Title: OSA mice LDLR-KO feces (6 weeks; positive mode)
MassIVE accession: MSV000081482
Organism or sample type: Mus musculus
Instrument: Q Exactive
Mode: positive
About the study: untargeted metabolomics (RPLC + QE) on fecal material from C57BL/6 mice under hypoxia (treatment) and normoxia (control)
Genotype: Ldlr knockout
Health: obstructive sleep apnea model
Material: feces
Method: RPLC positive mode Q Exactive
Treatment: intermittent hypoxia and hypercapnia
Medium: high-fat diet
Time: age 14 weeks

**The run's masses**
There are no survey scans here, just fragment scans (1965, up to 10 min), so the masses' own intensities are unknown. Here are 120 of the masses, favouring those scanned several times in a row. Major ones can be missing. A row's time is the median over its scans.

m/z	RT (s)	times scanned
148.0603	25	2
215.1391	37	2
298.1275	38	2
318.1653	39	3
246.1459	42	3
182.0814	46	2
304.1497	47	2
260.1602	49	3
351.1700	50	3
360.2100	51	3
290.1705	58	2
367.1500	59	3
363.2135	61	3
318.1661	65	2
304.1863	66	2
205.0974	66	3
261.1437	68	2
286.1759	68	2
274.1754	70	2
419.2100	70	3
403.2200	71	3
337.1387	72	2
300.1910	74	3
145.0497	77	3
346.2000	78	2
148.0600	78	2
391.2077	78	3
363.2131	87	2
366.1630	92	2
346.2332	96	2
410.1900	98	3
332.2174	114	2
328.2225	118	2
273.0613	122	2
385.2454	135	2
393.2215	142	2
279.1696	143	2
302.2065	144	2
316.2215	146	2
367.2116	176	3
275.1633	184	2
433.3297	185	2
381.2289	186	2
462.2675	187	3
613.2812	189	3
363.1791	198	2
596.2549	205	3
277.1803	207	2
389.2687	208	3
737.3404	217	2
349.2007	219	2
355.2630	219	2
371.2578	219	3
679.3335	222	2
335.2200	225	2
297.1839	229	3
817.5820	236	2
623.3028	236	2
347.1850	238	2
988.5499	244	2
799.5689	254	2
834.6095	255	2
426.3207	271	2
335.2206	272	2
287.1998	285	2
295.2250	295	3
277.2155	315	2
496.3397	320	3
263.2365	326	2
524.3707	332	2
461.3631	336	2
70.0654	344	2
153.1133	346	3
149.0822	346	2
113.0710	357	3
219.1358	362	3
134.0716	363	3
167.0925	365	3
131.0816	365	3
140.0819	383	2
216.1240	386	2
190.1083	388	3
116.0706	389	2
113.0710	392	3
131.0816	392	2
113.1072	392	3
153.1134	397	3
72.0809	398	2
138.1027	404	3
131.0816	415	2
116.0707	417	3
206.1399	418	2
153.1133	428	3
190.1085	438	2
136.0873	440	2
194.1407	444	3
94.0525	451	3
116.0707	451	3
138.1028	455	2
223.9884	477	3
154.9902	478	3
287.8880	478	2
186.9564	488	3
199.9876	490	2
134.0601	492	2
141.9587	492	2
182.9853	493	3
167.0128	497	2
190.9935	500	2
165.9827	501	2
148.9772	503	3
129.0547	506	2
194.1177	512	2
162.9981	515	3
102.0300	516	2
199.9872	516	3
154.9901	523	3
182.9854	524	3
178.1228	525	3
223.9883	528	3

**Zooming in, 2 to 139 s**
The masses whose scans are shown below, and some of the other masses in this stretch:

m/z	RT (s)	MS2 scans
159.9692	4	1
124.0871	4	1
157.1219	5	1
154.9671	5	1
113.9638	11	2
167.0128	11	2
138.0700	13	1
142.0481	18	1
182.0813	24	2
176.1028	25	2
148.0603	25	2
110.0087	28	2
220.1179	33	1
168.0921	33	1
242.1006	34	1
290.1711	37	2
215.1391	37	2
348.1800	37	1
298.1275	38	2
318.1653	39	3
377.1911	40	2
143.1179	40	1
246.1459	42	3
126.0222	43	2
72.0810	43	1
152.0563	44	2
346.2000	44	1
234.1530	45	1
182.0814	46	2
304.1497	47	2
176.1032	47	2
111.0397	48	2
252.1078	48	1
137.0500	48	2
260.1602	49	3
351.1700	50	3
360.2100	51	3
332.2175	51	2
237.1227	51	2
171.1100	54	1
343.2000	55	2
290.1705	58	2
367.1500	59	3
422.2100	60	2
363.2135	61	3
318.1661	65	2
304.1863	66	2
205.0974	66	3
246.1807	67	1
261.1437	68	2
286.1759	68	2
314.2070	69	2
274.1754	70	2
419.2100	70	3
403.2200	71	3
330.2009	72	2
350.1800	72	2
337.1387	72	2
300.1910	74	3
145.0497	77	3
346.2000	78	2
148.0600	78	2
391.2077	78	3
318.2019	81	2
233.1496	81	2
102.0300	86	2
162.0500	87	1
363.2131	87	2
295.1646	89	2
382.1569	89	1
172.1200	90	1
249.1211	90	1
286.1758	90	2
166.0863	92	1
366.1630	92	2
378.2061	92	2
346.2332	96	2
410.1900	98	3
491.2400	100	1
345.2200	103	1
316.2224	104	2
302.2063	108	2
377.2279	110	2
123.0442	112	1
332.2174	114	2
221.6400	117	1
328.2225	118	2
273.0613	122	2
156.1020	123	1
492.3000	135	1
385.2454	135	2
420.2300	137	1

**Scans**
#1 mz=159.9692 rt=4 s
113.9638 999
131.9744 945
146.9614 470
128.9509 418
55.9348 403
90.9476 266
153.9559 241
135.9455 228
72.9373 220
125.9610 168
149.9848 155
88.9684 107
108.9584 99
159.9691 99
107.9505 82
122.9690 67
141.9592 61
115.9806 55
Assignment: Likely inorganic or metal-containing ion. Confidence 0.80.

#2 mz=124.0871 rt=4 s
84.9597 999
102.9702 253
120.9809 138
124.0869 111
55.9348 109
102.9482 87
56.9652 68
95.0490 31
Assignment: Best ion formula, uncertain: C6H10N3+. Another ion of the same compound would help confirm this. Some main peaks are unassigned, so the spectrum may be mixed.

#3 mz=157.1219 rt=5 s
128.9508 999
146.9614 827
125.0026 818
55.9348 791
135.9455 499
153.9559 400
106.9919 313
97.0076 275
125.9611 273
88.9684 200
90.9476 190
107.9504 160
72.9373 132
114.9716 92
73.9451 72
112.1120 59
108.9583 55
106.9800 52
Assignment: Likely formula C9H16O2 ([M+H]+, ion C9H17O2+). Some main peaks are unassigned, so the spectrum may be mixed.

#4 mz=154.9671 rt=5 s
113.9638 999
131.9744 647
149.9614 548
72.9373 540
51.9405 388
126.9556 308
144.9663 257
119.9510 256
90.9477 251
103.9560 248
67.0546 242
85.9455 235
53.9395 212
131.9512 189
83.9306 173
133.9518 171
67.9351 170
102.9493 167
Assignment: Likely inorganic or metal-containing ion. Confidence 0.80.

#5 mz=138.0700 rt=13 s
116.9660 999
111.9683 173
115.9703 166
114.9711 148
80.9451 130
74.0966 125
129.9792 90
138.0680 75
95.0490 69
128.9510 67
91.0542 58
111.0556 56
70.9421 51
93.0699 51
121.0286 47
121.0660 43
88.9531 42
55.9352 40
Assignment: Fragments with one fitting formula: 74.0966 C4H12N+.

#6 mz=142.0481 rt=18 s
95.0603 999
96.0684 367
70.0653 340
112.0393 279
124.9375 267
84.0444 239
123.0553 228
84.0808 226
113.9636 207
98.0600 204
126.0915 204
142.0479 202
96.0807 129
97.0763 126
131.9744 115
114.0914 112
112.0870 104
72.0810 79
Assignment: Best ion formula, uncertain: C4H9NNaO3+. This spectrum alone may not be enough to confirm it.

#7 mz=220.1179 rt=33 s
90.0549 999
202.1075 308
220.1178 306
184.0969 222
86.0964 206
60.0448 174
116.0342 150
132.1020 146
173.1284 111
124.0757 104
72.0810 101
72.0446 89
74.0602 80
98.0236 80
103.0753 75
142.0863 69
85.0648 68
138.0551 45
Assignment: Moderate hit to pantothenic acid, CC(C)(CO)C(O)C(=O)NCCC(=O)O; C9H17NO5 as [M+H]+. The formula is firmer than the structure. Compound class: Organic oxygen compounds / Organooxygen compounds.
Peak assignments: m/z 72.0446 C3H6NO+; m/z 85.0648 C5H9O+; m/z 86.0964 C5H12N+; m/z 90.0549 C3H8NO2+; m/z 98.0236 C4H4NO2+; m/z 103.0753 C5H11O2+; m/z 116.0342 C4H6NO3+; m/z 124.0757 C7H10NO+; m/z 142.0863 C7H12NO2+; m/z 184.0969 C9H14NO3+; m/z 202.1075 C9H16NO4+; m/z 220.1178 C9H18NO5+ precursor

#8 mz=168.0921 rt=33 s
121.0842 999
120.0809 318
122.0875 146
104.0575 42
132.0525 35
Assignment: Best ion formula, uncertain: C9H12NO2+. What was isolated is the M+2 isotope of that ion.

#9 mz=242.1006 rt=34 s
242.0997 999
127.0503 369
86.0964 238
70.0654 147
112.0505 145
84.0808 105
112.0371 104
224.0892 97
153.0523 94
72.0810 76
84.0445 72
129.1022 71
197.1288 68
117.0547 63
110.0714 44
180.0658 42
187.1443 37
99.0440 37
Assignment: Comes out with scan 7, and the two masses fit one molecule, C9H17NO5, as [M+H]+ there and [M+Na]+ here. So this ion is probably C9H17NNaO5+.
Peak assignments: m/z 70.0654 C4H8N+; m/z 72.0810 C4H10N+; m/z 84.0445 C4H6NO+; m/z 84.0808 C5H10N+; m/z 86.0964 C5H12N+; m/z 99.0440 C5H7O2+; m/z 112.0371 C3H7NNaO2+; m/z 117.0547 C5H9O3+; m/z 153.0523 C6H10NaO3+; m/z 224.0892 C9H15NNaO4+; m/z 242.0997 C9H17NNaO5+ precursor

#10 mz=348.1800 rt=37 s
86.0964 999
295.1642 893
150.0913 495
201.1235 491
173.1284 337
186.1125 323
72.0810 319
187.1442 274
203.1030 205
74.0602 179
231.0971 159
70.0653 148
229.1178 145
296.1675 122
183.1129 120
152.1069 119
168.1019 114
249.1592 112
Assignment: Fragments with one fitting formula: 86.0964 C5H12N+, 74.0602 C3H8NO+, 72.0810 C4H10N+, 70.0653 C4H8N+. Often a marker: 86.0964 (leucine or isoleucine immonium); isomers are possible.

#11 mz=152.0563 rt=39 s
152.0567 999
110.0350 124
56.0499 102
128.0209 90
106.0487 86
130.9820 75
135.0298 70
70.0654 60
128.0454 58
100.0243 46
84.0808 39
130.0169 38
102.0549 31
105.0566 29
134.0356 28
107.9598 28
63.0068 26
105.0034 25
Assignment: The ion is C5H6N5O+.

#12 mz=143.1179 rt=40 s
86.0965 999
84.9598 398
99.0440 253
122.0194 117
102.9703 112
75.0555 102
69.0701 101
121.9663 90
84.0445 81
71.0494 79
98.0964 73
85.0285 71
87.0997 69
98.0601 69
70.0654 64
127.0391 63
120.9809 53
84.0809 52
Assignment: Best ion formula, uncertain: C7H15N2O+. Confidence 0.81.
Peak assignments: m/z 69.0701 C5H9+; m/z 70.0654 C4H8N+; m/z 71.0494 C4H7O+; m/z 75.0555 C2H7N2O+; m/z 84.0445 C4H6NO+; m/z 84.0809 C5H10N+; m/z 86.0965 C5H12N+; m/z 98.0601 C5H8NO+; m/z 98.0964 C6H12N+

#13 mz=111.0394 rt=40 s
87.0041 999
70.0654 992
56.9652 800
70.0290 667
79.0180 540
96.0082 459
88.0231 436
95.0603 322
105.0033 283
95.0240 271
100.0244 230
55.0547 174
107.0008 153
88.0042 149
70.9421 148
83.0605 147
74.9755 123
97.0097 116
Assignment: Unassigned.

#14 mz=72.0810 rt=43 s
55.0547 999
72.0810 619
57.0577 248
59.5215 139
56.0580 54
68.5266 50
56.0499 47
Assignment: The ion is C4H10N+. May be an in-source fragment. Confidence 1.00.
Peak assignments: m/z 55.0547 C4H7+; m/z 56.0499 C3H6N+; m/z 72.0810 C4H10N+ precursor

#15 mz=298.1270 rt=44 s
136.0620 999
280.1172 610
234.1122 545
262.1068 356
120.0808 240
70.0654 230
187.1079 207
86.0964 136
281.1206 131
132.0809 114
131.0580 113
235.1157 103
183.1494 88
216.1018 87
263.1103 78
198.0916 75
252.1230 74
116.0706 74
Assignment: Likely formula C14H19NO6 ([M+H]+, ion C14H20NO6+). This scan alone may not settle the call. Confidence 0.87.
Peak assignments: m/z 70.0654 C4H8N+; m/z 86.0964 C5H12N+; m/z 116.0706 C5H10NO2+; m/z 120.0808 C8H10N+; m/z 132.0809 C9H10N+; m/z 198.0916 C13H12NO+; m/z 216.1018 C13H14NO2+; m/z 234.1122 C13H16NO3+; m/z 252.1230 C13H18NO4+; m/z 262.1068 C14H16NO4+; m/z 280.1172 C14H18NO5+
Candidates for C14H19NO6 [M+H]+, with the chance of each: O=C(O)C(Cc1ccccc1)NCC(=O)C(O)C(O)CO: 14%; O=C(O)C(Cc1ccccc1)NCC1(O)OCC(O)C1O: 11%; not listed: 75%

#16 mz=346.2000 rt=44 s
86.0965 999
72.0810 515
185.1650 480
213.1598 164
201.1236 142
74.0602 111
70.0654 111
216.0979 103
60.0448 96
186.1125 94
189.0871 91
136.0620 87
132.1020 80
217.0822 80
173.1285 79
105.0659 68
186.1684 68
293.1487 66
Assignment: Likely formula C15H27N3O6 ([M+H]+, ion C15H28N3O6+). Confidence 0.97. Likely class: Polypeptides.
Peak assignments: m/z 60.0448 C2H6NO+; m/z 70.0654 C4H8N+; m/z 72.0810 C4H10N+; m/z 74.0602 C3H8NO+; m/z 86.0965 C5H12N+; m/z 105.0659 C3H9N2O2+; m/z 132.1020 C6H14NO2+; m/z 173.1285 C8H17N2O2+; m/z 185.1650 C10H21N2O+; m/z 186.1125 C9H16NO3+; m/z 189.0871 C7H13N2O4+; m/z 201.1236 C9H17N2O3+; m/z 213.1598 C11H21N2O2+; m/z 216.0979 C8H14N3O4+; m/z 217.0822 C8H13N2O5+; m/z 293.1487 C15H21N2O4+
Candidates for C15H27N3O6 [M+H]+, with the chance of each: Val-Leu-Asp, CC(C)CC(NC(=O)C(N)C(C)C)C(=O)NC(CC(=O)O)C(=O)O: 11%; Val-Ile-Asp, CCC(C)C(NC(=O)C(N)C(C)C)C(=O)NC(CC(=O)O)C(=O)O: 5%; Leu-Val-Asp, CC(C)CC(N)C(=O)NC(C(=O)NC(CC(=O)O)C(=O)O)C(C)C: 3%; not listed: 81%

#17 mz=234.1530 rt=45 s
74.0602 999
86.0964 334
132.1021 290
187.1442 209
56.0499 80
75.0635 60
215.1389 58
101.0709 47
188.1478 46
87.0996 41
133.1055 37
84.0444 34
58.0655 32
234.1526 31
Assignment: [M+H]+ of C10H20N2O4; a weak lead is Ile-Thr, CCC(C)C(N)C(=O)NC(C(=O)O)C(C)O or something close to it. Confidence 0.50. Likely class: Carboxylic acids and derivatives. What was isolated is the M+1 isotope of that ion.

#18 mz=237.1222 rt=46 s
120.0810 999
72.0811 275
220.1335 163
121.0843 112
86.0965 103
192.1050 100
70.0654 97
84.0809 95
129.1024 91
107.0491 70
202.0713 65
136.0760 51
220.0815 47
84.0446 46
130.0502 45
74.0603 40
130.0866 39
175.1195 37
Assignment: Likely formula C12H16N2O3 ([M+H]+, ion C12H17N2O3+). Confidence 0.89.
Peak assignments: m/z 70.0654 C4H8N+; m/z 72.0811 C4H10N+; m/z 84.0446 C4H6NO+; m/z 84.0809 C5H10N+; m/z 86.0965 C5H12N+; m/z 107.0491 C7H7O+; m/z 120.0810 C8H10N+; m/z 129.1024 C6H13N2O+; m/z 130.0502 C5H8NO3+; m/z 136.0760 C8H10NO+

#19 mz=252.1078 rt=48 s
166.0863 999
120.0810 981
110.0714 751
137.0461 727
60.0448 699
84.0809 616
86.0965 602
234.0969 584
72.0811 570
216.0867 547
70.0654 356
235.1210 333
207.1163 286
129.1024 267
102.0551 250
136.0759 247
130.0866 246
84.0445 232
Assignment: Likely formula C9H17NO7 ([M+H]+, ion C9H18NO7+). Confidence 0.88.
Peak assignments: m/z 60.0448 C2H6NO+; m/z 70.0654 C4H8N+; m/z 72.0811 C4H10N+; m/z 84.0445 C4H6NO+; m/z 84.0809 C5H10N+; m/z 86.0965 C5H12N+; m/z 102.0551 C4H8NO2+; m/z 120.0810 C8H10N+; m/z 130.0866 C6H12NO2+; m/z 136.0759 C8H10NO+; m/z 137.0461 C7H7NO2+•; m/z 216.0867 C9H14NO5+; m/z 234.0969 C9H16NO6+

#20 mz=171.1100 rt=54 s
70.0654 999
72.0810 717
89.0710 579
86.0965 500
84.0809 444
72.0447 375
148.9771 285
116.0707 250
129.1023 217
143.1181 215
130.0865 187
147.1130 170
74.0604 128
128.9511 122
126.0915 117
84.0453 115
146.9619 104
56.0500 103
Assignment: Likely formula C8H14N2O2 ([M+H]+, ion C8H15N2O2+). Confidence 0.86.
Peak assignments: m/z 56.0500 C3H6N+; m/z 70.0654 C4H8N+; m/z 72.0447 C3H6NO+; m/z 72.0810 C4H10N+; m/z 74.0604 C3H8NO+; m/z 84.0453 C4H6NO+; m/z 84.0809 C5H10N+; m/z 86.0965 C5H12N+; m/z 89.0710 C3H9N2O+; m/z 116.0707 C5H10NO2+; m/z 126.0915 C7H12NO+; m/z 129.1023 C6H13N2O+; m/z 130.0865 C6H12NO2+; m/z 143.1181 C7H15N2O+

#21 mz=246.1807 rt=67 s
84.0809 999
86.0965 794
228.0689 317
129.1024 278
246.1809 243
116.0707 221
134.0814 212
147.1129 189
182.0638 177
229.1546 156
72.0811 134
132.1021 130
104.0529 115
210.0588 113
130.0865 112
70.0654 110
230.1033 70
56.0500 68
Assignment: [M+H]+ of C11H23N3O3; a weak lead is Lysylvaline, CC(C)C(NC(=O)C(N)CCCCN)C(=O)O or something close to it. Confidence 0.65. Likely class: Carboxylic acids and derivatives.
Peak assignments: m/z 56.0500 C3H6N+; m/z 70.0654 C4H8N+; m/z 72.0811 C4H10N+; m/z 84.0809 C5H10N+; m/z 86.0965 C5H12N+; m/z 116.0707 C5H10NO2+; m/z 129.1024 C6H13N2O+; m/z 130.0865 C6H12NO2+; m/z 132.1021 C6H14NO2+; m/z 134.0814 C5H12NO3+; m/z 147.1129 C6H15N2O2+; m/z 229.1546 C11H21N2O3+; m/z 246.1809 C11H24N3O3+ precursor
Candidates for C11H23N3O3 [M+H]+, with the chance of each: Lysylvaline, CC(C)C(NC(=O)C(N)CCCCN)C(=O)O: 24%; not listed: 76%

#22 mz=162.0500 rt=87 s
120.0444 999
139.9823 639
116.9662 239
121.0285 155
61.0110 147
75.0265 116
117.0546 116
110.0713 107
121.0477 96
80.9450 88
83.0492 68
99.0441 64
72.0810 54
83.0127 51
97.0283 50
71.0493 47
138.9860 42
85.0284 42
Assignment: Unknown.

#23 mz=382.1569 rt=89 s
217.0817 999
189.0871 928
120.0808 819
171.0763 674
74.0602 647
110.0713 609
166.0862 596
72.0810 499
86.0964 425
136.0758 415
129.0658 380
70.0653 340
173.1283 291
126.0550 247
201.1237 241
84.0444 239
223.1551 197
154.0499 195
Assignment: Likely formula C17H23N3O7 ([M+H]+, ion C17H24N3O7+). Confidence 0.99. Likely class: Polypeptides.
Peak assignments: m/z 70.0653 C4H8N+; m/z 72.0810 C4H10N+; m/z 74.0602 C3H8NO+; m/z 84.0444 C4H6NO+; m/z 86.0964 C5H12N+; m/z 110.0713 C5H8N3+; m/z 120.0808 C8H10N+; m/z 126.0550 C6H8NO2+; m/z 129.0658 C5H9N2O2+; m/z 136.0758 C8H10NO+; m/z 154.0499 C7H8NO3+; m/z 166.0862 C9H12NO2+; m/z 171.0763 C7H11N2O3+; m/z 173.1283 C8H17N2O2+; m/z 189.0871 C7H13N2O4+; m/z 201.1237 C9H17N2O3+; m/z 217.0817 C8H13N2O5+; m/z 223.1551 C13H21NO2+•
Candidates for C17H23N3O7 [M+H]+, with the chance of each: Thr-Asp-Phe, CC(O)C(N)C(=O)NC(CC(=O)O)C(=O)NC(Cc1ccccc1)C(=O)O: 13%; Asp-Thr-Phe, CC(O)C(NC(=O)C(N)CC(=O)O)C(=O)NC(Cc1ccccc1)C(=O)O: 5%; not listed: 82%

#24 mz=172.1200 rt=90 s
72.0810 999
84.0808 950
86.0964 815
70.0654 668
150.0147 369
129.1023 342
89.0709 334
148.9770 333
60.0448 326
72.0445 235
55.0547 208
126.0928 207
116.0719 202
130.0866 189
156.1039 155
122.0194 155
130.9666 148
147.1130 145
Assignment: Fragments with one fitting formula: 116.0719 C5H10NO2+, 89.0709 C3H9N2O+.

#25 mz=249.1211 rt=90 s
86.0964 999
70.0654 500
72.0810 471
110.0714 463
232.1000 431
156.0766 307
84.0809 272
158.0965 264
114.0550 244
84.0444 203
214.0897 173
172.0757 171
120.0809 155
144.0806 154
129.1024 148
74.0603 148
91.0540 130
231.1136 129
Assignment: Likely formula C13H16N2O3 ([M+H]+, ion C13H17N2O3+). Confidence 0.76.
Peak assignments: m/z 70.0654 C4H8N+; m/z 72.0810 C4H10N+; m/z 74.0603 C3H8NO+; m/z 84.0444 C4H6NO+; m/z 84.0809 C5H10N+; m/z 86.0964 C5H12N+; m/z 91.0540 C7H7+; m/z 114.0550 C5H8NO2+; m/z 120.0809 C8H10N+; m/z 129.1024 C6H13N2O+; m/z 144.0806 C10H10N+; m/z 158.0965 C11H12N+; m/z 172.0757 C11H10NO+; m/z 231.1136 C13H15N2O2+

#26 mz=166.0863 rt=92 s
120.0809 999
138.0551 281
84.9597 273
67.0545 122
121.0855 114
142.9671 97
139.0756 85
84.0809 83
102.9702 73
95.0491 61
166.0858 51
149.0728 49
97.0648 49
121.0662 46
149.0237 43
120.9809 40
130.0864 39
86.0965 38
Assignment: [M+H]+ of C9H11NO2; best candidate, uncertain: Phenylalanine, NC(Cc1ccccc1)C(=O)O. Confidence 0.70.
Peak assignments: m/z 67.0545 C5H7+; m/z 84.0809 C5H10N+; m/z 95.0491 C6H7O+; m/z 97.0648 C6H9O+; m/z 120.0809 C8H10N+; m/z 138.0551 C7H8NO2+; m/z 139.0756 C8H11O2+; m/z 166.0858 C9H12NO2+ precursor
Candidates for C9H11NO2 [M+H]+, with the chance of each: Phenylalanine, NC(Cc1ccccc1)C(=O)O: 70%; 2-amino-2-cyclohepta-2,4,6-trien-1-ylacetic acid, NC(C(=O)O)C1C=CC=CC=C1: 4%; not listed: 26%

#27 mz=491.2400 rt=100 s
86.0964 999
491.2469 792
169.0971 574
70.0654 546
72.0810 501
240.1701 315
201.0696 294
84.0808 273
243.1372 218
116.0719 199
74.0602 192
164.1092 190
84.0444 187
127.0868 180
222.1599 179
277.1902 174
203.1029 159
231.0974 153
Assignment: Fragments with one fitting formula: 86.0964 C5H12N+, 84.0808 C5H10N+, 84.0444 C4H6NO+, 74.0602 C3H8NO+, 72.0810 C4H10N+, 70.0654 C4H8N+. Often a marker: 86.0964 (leucine or isoleucine immonium), 84.0808 (lysine or pipecolate immonium), 84.0444 (glutamate or glutamine fragment); isomers are possible.

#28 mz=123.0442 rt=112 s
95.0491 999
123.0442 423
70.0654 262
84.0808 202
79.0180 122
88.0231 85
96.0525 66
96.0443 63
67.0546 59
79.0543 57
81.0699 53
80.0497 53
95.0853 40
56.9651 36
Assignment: Losses from the precursor: CO to 95.0491. Fragments with one fitting formula: 79.0543 C6H7+, 79.0180 C5H3O+, 67.0546 C5H7+.

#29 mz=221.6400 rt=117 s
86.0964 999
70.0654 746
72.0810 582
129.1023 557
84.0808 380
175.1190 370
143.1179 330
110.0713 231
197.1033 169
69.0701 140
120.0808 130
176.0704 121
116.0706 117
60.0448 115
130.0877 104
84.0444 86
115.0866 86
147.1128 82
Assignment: No annotation.

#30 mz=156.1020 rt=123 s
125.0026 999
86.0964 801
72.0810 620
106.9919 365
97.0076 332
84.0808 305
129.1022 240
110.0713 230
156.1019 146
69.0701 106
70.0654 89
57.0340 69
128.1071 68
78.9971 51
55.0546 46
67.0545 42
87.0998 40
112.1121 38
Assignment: The ion is C8H14NO2+.

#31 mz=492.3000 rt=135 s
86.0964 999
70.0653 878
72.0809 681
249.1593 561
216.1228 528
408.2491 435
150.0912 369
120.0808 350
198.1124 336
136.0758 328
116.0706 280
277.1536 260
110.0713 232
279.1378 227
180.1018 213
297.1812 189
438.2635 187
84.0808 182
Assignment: Fragments with one fitting formula: 120.0808 C8H10N+, 116.0706 C5H10NO2+, 86.0964 C5H12N+, 84.0808 C5H10N+, 72.0809 C4H10N+, 70.0653 C4H8N+. Often a marker: 120.0808 (phenylalanine immonium), 86.0964 (leucine or isoleucine immonium), 84.0808 (lysine or pipecolate immonium); isomers are possible.

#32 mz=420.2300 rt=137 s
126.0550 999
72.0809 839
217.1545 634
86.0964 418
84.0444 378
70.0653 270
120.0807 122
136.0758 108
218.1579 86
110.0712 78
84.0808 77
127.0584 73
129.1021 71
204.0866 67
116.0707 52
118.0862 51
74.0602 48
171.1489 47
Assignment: Fragments with one fitting formula: 120.0807 C8H10N+, 118.0862 C5H12NO2+, 116.0707 C5H10NO2+, 86.0964 C5H12N+, 84.0808 C5H10N+, 84.0444 C4H6NO+, 72.0809 C4H10N+, 70.0653 C4H8N+. Often a marker: 86.0964 (leucine or isoleucine immonium), 84.0444 (glutamate or glutamine fragment), 70.0653 (proline immonium); isomers are possible.

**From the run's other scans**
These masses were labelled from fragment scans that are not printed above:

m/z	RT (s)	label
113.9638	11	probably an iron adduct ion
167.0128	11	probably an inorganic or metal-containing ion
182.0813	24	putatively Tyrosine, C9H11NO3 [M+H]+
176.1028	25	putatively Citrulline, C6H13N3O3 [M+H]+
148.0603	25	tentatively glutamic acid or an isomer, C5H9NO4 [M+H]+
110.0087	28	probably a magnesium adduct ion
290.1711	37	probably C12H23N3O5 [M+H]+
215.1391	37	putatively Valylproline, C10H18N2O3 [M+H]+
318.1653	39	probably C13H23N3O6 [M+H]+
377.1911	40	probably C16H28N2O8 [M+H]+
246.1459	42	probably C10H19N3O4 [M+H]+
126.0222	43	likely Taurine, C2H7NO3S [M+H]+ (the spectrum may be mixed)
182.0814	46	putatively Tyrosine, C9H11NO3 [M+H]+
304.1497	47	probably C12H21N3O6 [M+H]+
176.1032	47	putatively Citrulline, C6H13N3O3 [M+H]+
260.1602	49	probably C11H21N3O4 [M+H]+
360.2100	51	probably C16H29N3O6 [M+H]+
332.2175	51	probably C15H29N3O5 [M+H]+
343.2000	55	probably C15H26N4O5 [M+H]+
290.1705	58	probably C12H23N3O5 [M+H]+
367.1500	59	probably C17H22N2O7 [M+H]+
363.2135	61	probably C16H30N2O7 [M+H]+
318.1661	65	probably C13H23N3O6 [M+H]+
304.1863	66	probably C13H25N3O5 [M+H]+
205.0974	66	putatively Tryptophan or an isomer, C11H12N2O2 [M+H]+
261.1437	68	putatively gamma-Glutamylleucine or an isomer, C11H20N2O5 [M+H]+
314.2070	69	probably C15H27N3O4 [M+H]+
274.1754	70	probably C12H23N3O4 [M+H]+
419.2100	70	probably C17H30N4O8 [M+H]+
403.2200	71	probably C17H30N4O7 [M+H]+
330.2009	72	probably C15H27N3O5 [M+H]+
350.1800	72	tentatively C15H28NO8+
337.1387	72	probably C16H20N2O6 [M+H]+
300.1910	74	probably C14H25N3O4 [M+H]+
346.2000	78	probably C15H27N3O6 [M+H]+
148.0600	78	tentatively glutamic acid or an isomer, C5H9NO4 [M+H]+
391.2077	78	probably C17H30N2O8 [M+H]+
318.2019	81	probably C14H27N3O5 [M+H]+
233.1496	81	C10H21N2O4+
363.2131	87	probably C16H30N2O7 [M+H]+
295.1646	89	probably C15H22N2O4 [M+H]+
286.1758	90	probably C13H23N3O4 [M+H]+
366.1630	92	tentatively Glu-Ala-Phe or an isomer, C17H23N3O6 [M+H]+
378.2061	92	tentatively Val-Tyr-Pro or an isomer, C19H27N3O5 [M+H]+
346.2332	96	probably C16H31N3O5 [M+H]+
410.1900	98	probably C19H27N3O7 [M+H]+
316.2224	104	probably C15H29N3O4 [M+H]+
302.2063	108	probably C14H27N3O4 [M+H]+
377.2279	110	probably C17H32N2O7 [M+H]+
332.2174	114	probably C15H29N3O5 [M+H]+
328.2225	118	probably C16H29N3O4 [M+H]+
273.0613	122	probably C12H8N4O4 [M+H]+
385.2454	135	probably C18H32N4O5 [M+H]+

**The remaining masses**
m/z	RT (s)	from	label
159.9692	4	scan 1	probably an inorganic or metal-containing ion
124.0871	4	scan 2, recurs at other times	tentatively C6H10N3+ (the spectrum may be mixed) (perhaps background, or a peak's tail)
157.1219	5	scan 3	probably C9H16O2 [M+H]+ (the spectrum may be mixed)
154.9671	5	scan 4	probably an inorganic or metal-containing ion
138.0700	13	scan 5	unknown
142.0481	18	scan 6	tentatively C4H9NNaO3+
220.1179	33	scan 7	tentatively pantothenic acid or an isomer, C9H17NO5 [M+H]+
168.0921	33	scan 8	perhaps an isotope peak of C9H12NO2+
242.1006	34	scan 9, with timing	probably [M+Na]+ of the molecule that gives 220.1179 (tentatively pantothenic acid or an isomer)
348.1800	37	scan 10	unknown
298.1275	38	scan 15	probably C14H19NO6 [M+H]+
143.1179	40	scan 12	tentatively C7H15N2O+
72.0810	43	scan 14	C4H10N+
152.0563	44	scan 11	probably C5H6N5O+
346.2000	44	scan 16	probably C15H27N3O6 [M+H]+
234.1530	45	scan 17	perhaps an isotope peak of C10H21N2O4+
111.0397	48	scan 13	unknown
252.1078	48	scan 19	probably C9H17NO7 [M+H]+
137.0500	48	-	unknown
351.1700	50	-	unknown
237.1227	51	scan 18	probably C12H16N2O3 [M+H]+
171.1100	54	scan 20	probably C8H14N2O2 [M+H]+
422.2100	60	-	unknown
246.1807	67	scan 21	tentatively Lysylvaline or an isomer, C11H23N3O3 [M+H]+
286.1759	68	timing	probably [M+H-H2O]+ of the molecule that gives 304.1863 (C13H25N3O5)
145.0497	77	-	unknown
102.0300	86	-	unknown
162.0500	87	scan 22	unknown
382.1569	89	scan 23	probably C17H23N3O7 [M+H]+
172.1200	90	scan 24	unknown
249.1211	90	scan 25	probably C13H16N2O3 [M+H]+
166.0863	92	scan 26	tentatively Phenylalanine, C9H11NO2 [M+H]+
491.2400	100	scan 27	unknown
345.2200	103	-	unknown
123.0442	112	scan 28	unknown
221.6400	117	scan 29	unknown
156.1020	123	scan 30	probably C8H14NO2+
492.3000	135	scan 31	unknown
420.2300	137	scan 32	unknown

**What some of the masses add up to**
- At 33 s, 2 masses probably come from one molecule, tentatively pantothenic acid or an isomer (C9H17NO5): 220.1179 [M+H]+ and 242.1006 [M+Na]+.
- At 66 s, 2 masses probably come from one molecule, C13H25N3O5: 304.1863 [M+H]+ and 286.1759 [M+H-H2O]+.